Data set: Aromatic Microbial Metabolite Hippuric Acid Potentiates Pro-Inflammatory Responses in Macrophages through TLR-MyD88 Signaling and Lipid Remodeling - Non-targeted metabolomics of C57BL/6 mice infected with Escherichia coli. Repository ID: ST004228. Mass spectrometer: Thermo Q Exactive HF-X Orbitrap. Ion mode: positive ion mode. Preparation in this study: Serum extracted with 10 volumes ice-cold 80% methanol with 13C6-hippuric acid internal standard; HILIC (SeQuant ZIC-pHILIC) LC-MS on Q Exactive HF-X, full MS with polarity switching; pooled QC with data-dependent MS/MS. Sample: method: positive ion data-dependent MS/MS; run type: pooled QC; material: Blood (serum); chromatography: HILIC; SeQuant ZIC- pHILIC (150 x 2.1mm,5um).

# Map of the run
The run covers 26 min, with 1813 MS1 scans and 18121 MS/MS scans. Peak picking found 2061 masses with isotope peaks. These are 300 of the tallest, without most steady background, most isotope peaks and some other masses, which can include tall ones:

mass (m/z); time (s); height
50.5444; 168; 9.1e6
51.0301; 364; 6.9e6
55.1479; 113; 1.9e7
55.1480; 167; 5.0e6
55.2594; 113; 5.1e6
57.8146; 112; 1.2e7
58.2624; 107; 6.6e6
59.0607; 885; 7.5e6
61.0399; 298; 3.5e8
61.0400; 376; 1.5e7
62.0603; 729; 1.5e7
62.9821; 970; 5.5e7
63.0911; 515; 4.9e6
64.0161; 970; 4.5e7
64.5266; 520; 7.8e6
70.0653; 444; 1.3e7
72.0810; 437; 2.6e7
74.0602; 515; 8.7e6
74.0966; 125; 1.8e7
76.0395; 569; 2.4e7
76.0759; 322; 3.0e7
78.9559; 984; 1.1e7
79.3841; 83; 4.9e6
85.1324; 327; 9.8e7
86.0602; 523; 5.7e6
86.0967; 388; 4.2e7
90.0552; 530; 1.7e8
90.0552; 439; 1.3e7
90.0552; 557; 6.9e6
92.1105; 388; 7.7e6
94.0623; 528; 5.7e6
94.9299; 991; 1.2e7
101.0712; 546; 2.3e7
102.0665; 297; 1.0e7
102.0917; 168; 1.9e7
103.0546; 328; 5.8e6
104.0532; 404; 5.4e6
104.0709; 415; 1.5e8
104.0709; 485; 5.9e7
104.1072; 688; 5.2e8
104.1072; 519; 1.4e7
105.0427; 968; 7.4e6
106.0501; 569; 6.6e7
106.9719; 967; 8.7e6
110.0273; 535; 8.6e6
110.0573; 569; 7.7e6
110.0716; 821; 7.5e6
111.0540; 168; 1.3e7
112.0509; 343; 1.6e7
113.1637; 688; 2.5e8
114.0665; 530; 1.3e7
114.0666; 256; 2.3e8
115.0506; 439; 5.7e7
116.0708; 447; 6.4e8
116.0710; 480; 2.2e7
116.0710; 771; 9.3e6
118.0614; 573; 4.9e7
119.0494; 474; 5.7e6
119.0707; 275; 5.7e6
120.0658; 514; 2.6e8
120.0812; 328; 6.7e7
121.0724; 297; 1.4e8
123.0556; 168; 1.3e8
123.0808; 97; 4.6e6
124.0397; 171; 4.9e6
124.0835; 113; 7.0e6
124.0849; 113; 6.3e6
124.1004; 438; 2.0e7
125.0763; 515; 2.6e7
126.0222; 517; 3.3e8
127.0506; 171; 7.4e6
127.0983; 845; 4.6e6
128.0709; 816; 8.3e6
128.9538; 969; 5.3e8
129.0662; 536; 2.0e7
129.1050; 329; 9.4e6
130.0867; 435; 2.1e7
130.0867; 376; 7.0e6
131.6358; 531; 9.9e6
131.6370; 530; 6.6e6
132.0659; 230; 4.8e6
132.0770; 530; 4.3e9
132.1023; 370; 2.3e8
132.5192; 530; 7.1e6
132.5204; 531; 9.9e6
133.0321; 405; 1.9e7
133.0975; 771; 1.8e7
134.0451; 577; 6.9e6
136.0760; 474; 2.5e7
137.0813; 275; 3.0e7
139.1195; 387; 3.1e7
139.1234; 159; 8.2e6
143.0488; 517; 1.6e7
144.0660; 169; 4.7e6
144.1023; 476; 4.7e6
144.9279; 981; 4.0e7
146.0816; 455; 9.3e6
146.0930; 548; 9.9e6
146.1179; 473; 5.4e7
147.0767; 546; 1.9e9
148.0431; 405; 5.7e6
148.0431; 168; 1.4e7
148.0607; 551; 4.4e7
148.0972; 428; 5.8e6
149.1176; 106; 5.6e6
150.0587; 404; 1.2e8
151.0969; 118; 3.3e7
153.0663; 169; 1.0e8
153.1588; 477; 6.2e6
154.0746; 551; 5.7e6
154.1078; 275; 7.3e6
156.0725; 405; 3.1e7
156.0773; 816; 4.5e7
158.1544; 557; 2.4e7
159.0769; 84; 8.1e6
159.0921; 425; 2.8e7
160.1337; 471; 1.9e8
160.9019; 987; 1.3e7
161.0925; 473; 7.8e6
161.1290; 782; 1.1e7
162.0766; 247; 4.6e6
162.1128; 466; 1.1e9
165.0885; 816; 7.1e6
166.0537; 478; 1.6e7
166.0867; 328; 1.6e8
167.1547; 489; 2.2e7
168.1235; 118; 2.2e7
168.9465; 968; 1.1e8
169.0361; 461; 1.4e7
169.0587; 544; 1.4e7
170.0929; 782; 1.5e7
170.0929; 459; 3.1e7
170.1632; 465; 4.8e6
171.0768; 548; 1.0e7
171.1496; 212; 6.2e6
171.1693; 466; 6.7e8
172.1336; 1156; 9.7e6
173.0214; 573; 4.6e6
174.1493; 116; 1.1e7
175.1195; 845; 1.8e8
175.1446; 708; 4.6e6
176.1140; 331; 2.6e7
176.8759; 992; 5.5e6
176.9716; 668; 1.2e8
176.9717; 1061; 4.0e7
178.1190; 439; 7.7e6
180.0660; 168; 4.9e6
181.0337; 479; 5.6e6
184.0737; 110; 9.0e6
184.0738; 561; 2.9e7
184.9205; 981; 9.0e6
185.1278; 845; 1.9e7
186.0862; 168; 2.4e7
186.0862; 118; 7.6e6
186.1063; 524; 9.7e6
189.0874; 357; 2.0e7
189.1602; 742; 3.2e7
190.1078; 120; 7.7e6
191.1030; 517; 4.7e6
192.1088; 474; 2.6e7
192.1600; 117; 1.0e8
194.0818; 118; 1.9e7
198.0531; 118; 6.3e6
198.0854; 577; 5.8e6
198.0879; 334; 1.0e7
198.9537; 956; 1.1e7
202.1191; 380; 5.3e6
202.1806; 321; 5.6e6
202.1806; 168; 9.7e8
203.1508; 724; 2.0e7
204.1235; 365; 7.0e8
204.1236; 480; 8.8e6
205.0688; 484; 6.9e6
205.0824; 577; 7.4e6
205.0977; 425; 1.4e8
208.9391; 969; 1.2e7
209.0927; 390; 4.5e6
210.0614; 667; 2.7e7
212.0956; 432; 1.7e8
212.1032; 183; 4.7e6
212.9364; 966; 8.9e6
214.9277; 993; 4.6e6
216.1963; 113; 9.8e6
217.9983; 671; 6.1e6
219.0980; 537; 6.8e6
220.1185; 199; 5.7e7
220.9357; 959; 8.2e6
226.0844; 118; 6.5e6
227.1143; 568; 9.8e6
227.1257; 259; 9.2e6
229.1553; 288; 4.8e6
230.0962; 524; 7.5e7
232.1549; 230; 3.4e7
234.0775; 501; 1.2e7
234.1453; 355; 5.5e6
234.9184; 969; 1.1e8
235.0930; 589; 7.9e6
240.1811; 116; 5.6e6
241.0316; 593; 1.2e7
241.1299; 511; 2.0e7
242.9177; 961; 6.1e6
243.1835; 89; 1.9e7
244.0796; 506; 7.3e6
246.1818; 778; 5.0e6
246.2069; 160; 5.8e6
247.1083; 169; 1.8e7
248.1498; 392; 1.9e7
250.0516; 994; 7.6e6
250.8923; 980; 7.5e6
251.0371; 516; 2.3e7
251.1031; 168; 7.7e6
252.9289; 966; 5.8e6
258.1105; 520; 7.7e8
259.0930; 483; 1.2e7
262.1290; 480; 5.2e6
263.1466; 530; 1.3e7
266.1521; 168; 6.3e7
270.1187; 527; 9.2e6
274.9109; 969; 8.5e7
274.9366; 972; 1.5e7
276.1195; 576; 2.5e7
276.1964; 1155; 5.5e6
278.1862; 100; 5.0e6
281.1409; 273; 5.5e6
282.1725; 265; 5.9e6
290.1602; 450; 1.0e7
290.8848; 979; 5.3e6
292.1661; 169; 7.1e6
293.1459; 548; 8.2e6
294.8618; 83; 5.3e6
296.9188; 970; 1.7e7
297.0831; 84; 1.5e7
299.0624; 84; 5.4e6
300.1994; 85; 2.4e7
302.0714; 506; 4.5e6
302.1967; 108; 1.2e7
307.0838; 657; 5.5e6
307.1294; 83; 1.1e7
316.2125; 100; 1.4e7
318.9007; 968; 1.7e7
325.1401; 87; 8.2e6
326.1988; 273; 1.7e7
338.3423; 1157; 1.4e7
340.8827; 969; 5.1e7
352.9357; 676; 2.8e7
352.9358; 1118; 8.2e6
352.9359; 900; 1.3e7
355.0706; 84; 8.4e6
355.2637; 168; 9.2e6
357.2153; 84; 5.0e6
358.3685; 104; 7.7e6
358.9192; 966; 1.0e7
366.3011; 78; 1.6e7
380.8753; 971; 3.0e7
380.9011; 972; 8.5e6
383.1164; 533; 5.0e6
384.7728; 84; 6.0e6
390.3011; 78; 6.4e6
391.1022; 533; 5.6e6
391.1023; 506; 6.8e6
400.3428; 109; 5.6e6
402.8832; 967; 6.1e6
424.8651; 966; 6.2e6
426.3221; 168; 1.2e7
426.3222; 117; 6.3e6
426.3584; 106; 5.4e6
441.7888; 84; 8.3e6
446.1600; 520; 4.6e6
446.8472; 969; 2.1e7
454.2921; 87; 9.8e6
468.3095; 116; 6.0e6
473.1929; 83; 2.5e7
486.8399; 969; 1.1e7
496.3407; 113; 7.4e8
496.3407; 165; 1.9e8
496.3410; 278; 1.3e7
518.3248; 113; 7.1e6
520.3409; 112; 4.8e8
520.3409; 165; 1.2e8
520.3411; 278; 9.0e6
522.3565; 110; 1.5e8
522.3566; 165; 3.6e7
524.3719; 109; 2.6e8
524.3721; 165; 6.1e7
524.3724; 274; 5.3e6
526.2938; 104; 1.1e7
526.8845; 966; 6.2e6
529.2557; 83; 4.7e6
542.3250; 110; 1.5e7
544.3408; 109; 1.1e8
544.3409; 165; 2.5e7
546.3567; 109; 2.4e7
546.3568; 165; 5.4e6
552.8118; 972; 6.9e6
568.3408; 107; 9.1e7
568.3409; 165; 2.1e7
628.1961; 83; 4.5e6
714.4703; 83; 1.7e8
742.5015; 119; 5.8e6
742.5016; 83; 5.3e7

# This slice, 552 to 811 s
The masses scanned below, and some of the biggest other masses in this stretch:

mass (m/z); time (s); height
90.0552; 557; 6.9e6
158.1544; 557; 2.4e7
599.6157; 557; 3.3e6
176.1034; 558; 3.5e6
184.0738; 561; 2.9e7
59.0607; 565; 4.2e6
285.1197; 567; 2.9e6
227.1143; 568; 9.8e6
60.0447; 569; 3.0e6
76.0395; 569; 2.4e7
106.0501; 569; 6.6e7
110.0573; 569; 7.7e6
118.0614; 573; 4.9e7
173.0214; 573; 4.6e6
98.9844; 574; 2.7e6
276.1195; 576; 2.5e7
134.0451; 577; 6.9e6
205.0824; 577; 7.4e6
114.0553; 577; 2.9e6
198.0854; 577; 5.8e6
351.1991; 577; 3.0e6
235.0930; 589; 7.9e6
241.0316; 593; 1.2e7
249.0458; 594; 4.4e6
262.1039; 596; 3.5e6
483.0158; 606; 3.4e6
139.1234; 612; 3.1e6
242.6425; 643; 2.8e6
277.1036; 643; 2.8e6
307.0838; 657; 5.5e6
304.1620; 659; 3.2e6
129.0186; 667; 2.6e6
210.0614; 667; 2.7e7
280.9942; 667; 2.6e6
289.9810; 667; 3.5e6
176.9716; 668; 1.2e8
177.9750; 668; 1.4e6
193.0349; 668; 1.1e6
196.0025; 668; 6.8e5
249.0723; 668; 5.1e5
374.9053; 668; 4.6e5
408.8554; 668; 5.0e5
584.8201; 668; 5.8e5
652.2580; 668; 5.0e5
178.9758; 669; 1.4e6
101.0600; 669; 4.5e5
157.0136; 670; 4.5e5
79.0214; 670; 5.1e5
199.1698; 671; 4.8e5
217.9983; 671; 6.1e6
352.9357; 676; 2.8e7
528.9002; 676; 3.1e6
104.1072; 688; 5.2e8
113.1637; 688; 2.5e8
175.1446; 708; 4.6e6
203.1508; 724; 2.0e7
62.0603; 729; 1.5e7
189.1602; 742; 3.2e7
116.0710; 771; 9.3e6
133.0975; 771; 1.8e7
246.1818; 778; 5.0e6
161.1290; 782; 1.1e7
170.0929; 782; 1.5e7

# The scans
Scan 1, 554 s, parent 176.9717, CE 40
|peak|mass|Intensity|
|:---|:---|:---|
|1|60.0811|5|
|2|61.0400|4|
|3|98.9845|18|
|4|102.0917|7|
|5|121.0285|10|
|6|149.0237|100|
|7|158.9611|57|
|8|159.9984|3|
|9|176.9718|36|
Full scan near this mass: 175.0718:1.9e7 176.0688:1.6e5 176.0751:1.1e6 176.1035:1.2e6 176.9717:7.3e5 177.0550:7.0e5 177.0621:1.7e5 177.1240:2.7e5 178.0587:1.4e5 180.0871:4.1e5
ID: Best ion formula, uncertain: CH7O6P2+. This ion alone may not settle the call. The spectrum may be mixed.

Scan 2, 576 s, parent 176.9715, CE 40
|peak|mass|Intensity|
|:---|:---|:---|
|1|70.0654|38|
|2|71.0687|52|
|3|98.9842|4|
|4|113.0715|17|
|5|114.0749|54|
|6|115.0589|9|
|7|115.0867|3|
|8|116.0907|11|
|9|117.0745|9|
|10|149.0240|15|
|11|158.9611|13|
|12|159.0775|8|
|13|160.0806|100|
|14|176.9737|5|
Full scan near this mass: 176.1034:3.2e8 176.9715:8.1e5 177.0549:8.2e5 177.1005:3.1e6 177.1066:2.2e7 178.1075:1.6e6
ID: Unassigned. The spectrum may be mixed.

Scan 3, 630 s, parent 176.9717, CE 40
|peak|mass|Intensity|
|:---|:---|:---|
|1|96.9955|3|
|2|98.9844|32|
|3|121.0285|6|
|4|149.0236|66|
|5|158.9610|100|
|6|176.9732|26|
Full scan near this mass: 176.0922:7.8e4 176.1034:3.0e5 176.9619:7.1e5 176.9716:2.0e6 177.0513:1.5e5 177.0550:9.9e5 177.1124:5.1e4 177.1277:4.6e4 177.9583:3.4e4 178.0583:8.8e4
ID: Tentatively Medronic acid, O=P(O)(O)CP(=O)(O)O or a related isomer (CH6O6P2, [M+H]+). Likely class: Organic phosphonic acids and derivatives.
Assigned peaks: 158.9610: CH5O5P2+ (H2O lost); 176.9732: CH7O6P2+ precursor
Structure candidates for CH6O6P2 [M+H]+, most likely first: 0.48 Medronic acid, O=P(O)(O)CP(=O)(O)O; 0.52 other

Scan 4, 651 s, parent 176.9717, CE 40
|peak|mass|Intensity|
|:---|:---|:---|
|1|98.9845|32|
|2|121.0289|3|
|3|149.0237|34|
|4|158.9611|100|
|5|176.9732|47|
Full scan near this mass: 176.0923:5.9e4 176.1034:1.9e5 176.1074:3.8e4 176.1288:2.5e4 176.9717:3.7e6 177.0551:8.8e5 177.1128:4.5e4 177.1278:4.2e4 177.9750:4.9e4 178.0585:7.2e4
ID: Tentatively Medronic acid, O=P(O)(O)CP(=O)(O)O or a related isomer (CH6O6P2, [M+H]+). Likely class: Organic phosphonic acids and derivatives.
Assigned peaks: 158.9611: CH5O5P2+ (H2O lost); 176.9732: CH7O6P2+ precursor
Structure candidates for CH6O6P2 [M+H]+, most likely first: 0.48 Medronic acid, O=P(O)(O)CP(=O)(O)O; 0.52 other

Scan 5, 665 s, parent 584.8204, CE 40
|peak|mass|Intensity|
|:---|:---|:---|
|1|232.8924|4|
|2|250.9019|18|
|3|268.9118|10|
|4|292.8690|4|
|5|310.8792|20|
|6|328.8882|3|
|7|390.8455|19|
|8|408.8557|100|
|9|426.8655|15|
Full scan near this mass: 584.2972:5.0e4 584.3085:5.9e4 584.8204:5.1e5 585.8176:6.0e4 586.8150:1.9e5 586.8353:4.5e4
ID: Likely inorganic or metal-containing ion.

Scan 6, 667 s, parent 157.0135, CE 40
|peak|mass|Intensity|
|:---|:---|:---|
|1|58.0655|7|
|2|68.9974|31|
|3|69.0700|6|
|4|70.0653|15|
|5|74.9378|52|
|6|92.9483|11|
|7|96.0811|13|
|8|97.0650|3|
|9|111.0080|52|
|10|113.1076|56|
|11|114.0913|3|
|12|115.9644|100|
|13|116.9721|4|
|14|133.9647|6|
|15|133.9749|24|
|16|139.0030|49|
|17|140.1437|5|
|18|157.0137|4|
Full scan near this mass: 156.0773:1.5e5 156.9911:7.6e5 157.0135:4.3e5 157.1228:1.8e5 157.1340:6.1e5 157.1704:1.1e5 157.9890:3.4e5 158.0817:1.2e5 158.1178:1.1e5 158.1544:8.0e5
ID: Precursor loses H2O to 139.0030, CH2O2 to 111.0080. Small ions: 111.0080 C5H3O3+. The spectrum may be mixed.

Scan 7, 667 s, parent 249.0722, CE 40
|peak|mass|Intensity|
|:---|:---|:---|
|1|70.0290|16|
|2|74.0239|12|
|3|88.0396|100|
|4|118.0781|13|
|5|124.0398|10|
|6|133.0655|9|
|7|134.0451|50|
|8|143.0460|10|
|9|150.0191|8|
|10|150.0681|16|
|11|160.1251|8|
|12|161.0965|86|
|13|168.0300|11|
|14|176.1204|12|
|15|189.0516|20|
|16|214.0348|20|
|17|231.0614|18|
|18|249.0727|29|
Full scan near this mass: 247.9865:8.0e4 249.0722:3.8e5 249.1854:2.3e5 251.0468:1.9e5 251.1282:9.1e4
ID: Tentatively Aspartyl-Aspartate, NC(CC(=O)O)C(=O)NC(CC(=O)O)C(=O)O or a related isomer (C8H12N2O7, [M+H]+). Likely class: Carboxylic acids and derivatives.
Assigned peaks: 70.0290: C3H4NO+; 74.0239: C2H4NO2+; 88.0396: C3H6NO2+; 124.0398: C6H6NO2+; 134.0451: C4H8NO4+; 143.0460: C5H7N2O3+; 150.0191: C7H4NO3+; 168.0300: C7H6NO4+; 189.0516: C6H9N2O5+ (C2H4O2 lost); 214.0348: C8H8NO6+ (H2O + NH3 lost); 231.0614: C8H11N2O6+ (H2O lost); 249.0727: C8H13N2O7+ precursor

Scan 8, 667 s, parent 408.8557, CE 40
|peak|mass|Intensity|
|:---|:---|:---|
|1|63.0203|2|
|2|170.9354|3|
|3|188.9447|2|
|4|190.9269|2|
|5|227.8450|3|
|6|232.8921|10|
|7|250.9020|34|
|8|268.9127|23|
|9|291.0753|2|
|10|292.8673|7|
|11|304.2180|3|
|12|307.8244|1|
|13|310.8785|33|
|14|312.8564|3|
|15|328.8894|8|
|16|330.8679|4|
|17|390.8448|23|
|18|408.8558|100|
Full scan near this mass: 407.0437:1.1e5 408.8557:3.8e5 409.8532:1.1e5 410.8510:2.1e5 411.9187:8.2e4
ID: Likely inorganic or metal-containing ion.

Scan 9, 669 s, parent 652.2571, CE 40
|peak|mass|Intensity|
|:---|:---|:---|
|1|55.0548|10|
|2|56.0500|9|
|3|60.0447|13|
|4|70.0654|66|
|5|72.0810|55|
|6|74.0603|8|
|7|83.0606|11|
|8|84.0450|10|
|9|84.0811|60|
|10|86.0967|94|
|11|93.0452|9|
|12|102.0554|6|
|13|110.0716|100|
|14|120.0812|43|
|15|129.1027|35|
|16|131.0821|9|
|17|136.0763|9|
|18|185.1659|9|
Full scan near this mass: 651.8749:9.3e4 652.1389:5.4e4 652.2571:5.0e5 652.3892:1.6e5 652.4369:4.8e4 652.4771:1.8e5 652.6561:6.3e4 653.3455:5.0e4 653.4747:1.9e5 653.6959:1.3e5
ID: Small ions: 136.0763 C8H10NO+, 131.0821 C5H11N2O2+, 129.1027 C6H13N2O+, 120.0812 C8H10N+, 110.0716 C5H8N3+, 102.0554 C4H8NO2+, 93.0452 C5H5N2+, 86.0967 C5H12N+, 84.0811 C5H10N+, 84.0450 C4H6NO+, 83.0606 C4H7N2+, 74.0603 C3H8NO+, 72.0810 C4H10N+, 70.0654 C4H8N+, 60.0447 C2H6NO+, 56.0500 C3H6N+, 55.0548 C4H7+. Commonly read as 120.0812 (phenylalanine immonium), 110.0716 (histidine immonium), 86.0967 (leucine or isoleucine immonium), though other structures fit. Ranked ion formulas (unconfirmed): C26H42N3O16+, score 0.24. The spectrum may be mixed.

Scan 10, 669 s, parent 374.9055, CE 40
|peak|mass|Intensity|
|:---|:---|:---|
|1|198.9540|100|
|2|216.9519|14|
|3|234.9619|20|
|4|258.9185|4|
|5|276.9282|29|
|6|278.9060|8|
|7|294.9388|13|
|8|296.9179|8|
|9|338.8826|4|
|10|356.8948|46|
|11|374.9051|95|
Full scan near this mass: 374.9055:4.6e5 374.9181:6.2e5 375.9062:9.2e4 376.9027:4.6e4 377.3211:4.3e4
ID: Likely inorganic or metal-containing ion. The spectrum may be mixed.

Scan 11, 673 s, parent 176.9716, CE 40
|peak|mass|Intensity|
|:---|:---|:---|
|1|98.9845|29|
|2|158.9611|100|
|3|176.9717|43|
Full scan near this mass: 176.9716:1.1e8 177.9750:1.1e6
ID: [M+H]+ of CH6O6P2; best candidate, uncertain: Medronic acid, O=P(O)(O)CP(=O)(O)O. Likely class: Organic phosphonic acids and derivatives.
Assigned peaks: 158.9611: CH5O5P2+ (H2O lost); 176.9717: CH7O6P2+ precursor
Structure candidates for CH6O6P2 [M+H]+, most likely first: 0.54 Medronic acid, O=P(O)(O)CP(=O)(O)O; 0.46 other

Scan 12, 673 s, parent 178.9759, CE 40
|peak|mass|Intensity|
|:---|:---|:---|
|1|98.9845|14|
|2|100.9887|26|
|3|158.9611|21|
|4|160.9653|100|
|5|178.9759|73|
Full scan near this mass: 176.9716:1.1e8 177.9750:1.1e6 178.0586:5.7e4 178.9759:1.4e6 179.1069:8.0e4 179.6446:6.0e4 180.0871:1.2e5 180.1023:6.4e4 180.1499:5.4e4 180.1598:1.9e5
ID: Likely inorganic or metal-containing ion.

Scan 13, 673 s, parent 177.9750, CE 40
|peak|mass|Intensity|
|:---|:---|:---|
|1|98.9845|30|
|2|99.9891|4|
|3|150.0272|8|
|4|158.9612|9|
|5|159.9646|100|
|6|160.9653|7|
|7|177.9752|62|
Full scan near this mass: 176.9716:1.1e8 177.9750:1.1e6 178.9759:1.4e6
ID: Composition CH7O6P2+; not identified further. The selected precursor is its M+1 isotope peak.

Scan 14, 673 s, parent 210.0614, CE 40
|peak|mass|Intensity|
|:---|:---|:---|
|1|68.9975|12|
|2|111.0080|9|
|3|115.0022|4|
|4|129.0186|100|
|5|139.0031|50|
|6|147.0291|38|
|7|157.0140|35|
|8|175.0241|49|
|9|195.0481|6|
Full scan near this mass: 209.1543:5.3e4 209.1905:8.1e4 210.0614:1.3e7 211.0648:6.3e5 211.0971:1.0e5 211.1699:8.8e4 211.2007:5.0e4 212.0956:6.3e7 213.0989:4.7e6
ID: [M+NH4]+ of Citric acid (C6H8O7); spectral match. O=C(O)CC(O)(CC(=O)O)C(=O)O.
Assigned peaks: 68.9975: C3HO2+; 111.0080: C5H3O3+; 115.0022: C4H3O4+; 129.0186: C5H5O4+; 147.0291: C5H7O5+ (CH5NO2 lost); 157.0140: C6H5O5+ (2 H2O + NH3 lost); 175.0241: C6H7O6+ (H2O + NH3 lost)

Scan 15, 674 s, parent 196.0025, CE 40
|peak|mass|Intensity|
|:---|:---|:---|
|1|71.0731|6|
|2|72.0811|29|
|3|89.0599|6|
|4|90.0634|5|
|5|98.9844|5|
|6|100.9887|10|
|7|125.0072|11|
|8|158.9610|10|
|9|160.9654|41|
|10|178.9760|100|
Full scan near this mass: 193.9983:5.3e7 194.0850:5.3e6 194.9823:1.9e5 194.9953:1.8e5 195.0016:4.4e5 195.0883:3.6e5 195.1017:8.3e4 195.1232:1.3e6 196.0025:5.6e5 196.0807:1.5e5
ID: Likely inorganic or metal-containing ion.

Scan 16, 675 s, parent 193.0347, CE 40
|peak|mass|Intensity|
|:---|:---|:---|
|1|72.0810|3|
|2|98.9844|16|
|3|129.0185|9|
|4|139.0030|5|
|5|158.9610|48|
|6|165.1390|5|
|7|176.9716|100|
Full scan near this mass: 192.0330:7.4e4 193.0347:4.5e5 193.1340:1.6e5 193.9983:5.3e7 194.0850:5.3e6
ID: Composition C6H9O7+; not identified further. Much of the strong signal is not assigned to this ion.

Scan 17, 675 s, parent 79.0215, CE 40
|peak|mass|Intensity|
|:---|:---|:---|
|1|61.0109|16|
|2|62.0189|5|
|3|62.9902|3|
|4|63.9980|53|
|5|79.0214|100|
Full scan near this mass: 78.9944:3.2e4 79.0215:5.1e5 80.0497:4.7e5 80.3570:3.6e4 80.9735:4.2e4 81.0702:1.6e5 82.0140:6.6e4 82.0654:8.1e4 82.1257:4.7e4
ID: [M+H]+ of C2H6OS; probably Dimethyl sulfoxide, C[S+](C)[O-] or a near isomer.
Assigned peaks: 61.0109: C2H5S+ (H2O lost); 62.9902: CH3OS+ (CH4 lost); 79.0214: C2H7OS+ precursor
Structure candidates for C2H6OS [M+H]+, most likely first: 0.45 Dimethyl sulfoxide, C[S+](C)[O-]; 0.55 other

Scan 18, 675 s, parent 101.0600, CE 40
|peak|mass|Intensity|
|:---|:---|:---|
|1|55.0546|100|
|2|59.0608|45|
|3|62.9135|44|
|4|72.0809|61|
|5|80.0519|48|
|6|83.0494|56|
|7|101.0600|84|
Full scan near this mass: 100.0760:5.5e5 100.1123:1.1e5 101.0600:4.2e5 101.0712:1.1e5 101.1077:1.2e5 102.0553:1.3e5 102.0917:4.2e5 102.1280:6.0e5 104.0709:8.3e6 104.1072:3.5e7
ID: [M+H]+ of C5H8O2; best candidate, uncertain: 5-valerolactone, O=C1CCCCO1.

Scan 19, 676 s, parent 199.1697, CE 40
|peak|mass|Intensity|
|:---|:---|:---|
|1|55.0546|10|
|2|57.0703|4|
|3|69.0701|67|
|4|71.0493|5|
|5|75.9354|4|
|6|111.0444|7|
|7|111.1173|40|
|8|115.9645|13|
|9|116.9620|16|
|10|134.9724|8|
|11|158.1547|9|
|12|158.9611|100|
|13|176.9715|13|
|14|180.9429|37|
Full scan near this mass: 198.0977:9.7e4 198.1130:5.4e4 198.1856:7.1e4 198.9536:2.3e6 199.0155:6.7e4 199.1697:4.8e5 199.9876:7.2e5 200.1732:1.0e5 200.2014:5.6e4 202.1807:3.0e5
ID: Composition C12H23O2+; not identified further. May be an in-source fragment. The spectrum may be mixed.

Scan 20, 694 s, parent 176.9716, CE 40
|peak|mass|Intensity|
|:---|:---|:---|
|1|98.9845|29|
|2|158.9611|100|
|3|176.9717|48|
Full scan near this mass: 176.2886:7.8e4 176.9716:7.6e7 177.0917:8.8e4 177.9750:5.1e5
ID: [M+H]+ of CH6O6P2; best candidate, uncertain: Medronic acid, O=P(O)(O)CP(=O)(O)O. Likely class: Organic phosphonic acids and derivatives.
Assigned peaks: 158.9611: CH5O5P2+ (H2O lost); 176.9717: CH7O6P2+ precursor
Structure candidates for CH6O6P2 [M+H]+, most likely first: 0.54 Medronic acid, O=P(O)(O)CP(=O)(O)O; 0.46 other

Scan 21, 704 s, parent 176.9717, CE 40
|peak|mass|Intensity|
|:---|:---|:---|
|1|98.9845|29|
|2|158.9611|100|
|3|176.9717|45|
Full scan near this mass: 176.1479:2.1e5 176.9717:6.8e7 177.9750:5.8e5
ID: [M+H]+ of CH6O6P2; best candidate, uncertain: Medronic acid, O=P(O)(O)CP(=O)(O)O. Likely class: Organic phosphonic acids and derivatives.
Assigned peaks: 158.9611: CH5O5P2+ (H2O lost); 176.9717: CH7O6P2+ precursor
Structure candidates for CH6O6P2 [M+H]+, most likely first: 0.54 Medronic acid, O=P(O)(O)CP(=O)(O)O; 0.46 other

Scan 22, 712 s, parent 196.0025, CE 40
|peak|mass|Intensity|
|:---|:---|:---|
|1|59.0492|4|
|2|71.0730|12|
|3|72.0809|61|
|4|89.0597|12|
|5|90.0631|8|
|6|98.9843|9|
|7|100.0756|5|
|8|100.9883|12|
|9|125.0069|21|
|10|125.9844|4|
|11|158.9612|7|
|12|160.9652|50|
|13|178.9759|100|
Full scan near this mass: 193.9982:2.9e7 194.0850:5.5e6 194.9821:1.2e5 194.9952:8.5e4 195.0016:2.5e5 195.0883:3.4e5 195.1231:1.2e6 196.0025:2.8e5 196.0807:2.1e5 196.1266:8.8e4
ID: Likely inorganic or metal-containing ion. The spectrum may be mixed.

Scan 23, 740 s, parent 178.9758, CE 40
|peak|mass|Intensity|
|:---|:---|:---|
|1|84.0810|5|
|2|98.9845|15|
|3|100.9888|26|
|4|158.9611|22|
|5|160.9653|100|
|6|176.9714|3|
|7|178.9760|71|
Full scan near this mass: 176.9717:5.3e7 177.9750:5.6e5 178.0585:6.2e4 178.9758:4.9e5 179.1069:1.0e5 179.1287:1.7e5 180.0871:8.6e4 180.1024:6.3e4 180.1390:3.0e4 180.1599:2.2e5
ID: Likely inorganic or metal-containing ion.

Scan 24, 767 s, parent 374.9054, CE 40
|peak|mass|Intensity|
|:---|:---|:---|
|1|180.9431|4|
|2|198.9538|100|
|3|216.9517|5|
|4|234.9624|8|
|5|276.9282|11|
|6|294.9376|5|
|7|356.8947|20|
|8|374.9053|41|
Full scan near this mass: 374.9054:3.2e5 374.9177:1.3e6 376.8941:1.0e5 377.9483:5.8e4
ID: Likely inorganic or metal-containing ion. The spectrum may be mixed.

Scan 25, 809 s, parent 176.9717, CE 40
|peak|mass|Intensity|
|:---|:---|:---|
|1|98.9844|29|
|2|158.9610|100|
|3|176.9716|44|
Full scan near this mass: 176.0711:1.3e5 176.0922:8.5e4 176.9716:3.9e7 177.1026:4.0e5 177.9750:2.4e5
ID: [M+H]+ of CH6O6P2; best candidate, uncertain: Medronic acid, O=P(O)(O)CP(=O)(O)O. Likely class: Organic phosphonic acids and derivatives.
Assigned peaks: 158.9610: CH5O5P2+ (H2O lost); 176.9716: CH7O6P2+ precursor
Structure candidates for CH6O6P2 [M+H]+, most likely first: 0.54 Medronic acid, O=P(O)(O)CP(=O)(O)O; 0.46 other

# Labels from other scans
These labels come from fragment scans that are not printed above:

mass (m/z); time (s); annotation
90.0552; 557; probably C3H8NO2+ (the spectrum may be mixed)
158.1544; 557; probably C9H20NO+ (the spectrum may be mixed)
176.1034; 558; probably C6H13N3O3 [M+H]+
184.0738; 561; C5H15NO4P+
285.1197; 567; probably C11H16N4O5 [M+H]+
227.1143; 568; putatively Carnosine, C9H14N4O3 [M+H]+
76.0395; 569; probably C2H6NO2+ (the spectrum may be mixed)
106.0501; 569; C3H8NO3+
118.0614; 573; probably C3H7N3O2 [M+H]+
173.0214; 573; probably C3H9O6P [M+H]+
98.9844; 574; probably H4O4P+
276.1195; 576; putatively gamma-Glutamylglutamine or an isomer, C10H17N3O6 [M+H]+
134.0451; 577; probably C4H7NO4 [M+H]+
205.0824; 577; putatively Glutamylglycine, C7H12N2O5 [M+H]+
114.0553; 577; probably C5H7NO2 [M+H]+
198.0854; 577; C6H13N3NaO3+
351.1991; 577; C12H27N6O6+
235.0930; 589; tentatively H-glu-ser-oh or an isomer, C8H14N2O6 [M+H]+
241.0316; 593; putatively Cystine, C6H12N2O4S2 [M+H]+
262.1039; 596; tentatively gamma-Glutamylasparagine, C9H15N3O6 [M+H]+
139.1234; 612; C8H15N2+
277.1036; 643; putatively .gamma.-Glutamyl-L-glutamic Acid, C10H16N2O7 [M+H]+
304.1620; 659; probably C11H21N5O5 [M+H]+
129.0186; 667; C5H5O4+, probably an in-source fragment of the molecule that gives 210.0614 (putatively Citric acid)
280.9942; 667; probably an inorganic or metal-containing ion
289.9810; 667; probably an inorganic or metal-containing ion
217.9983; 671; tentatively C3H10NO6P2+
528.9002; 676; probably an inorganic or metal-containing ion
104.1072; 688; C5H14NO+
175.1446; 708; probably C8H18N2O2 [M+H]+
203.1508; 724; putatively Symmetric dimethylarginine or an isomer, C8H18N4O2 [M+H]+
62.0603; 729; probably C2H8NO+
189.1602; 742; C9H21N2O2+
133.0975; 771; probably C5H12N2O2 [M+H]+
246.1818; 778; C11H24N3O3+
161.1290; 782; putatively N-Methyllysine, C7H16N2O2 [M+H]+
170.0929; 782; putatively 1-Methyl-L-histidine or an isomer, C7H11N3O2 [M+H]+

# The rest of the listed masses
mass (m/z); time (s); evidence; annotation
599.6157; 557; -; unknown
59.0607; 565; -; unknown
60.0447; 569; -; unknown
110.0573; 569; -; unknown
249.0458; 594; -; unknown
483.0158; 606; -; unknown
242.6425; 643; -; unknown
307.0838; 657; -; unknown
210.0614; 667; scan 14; putatively Citric acid, C6H8O7 [M+NH4]+
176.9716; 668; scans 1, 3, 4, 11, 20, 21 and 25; tentatively Medronic acid or an isomer, CH6O6P2 [M+H]+
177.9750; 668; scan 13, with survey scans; probably an isotope peak of 176.9716
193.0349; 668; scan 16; probably C6H9O7+ (the spectrum may be mixed)
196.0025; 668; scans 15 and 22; probably an inorganic or metal-containing ion
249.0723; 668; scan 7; tentatively Aspartyl-Aspartate or an isomer, C8H12N2O7 [M+H]+
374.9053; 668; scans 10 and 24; probably an inorganic or metal-containing ion
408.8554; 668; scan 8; probably an inorganic or metal-containing ion
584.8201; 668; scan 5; probably an inorganic or metal-containing ion
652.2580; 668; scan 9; unknown
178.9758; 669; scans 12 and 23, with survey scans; probably an isotope peak of 176.9716
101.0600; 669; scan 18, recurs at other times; tentatively 5-valerolactone, C5H8O2 [M+H]+ (perhaps background, or a peak's tail)
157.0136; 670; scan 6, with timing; probably [M+H-2H2O]+ of the molecule that gives 210.0614 (putatively Citric acid)
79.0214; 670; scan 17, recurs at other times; likely Dimethyl sulfoxide or an isomer, C2H6OS [M+H]+, usually a lab contaminant (perhaps background, or a peak's tail)
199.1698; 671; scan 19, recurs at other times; probably C12H23O2+ (the spectrum may be mixed) (perhaps background, or a peak's tail)
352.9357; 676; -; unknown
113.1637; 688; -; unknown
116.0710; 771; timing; probably [M+H-NH3]+ of the molecule that gives 133.0975 (C5H12N2O2)

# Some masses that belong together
- At 667 s, 3 masses probably come from one molecule, putatively Citric acid (C6H8O7): 210.0614 [M+NH4]+, 157.0136 [M+H-2H2O]+ and 129.0186 fragment.
- At 771 s, 2 masses probably come from one molecule, C5H12N2O2: 133.0975 [M+H]+ and 116.0710 [M+H-NH3]+.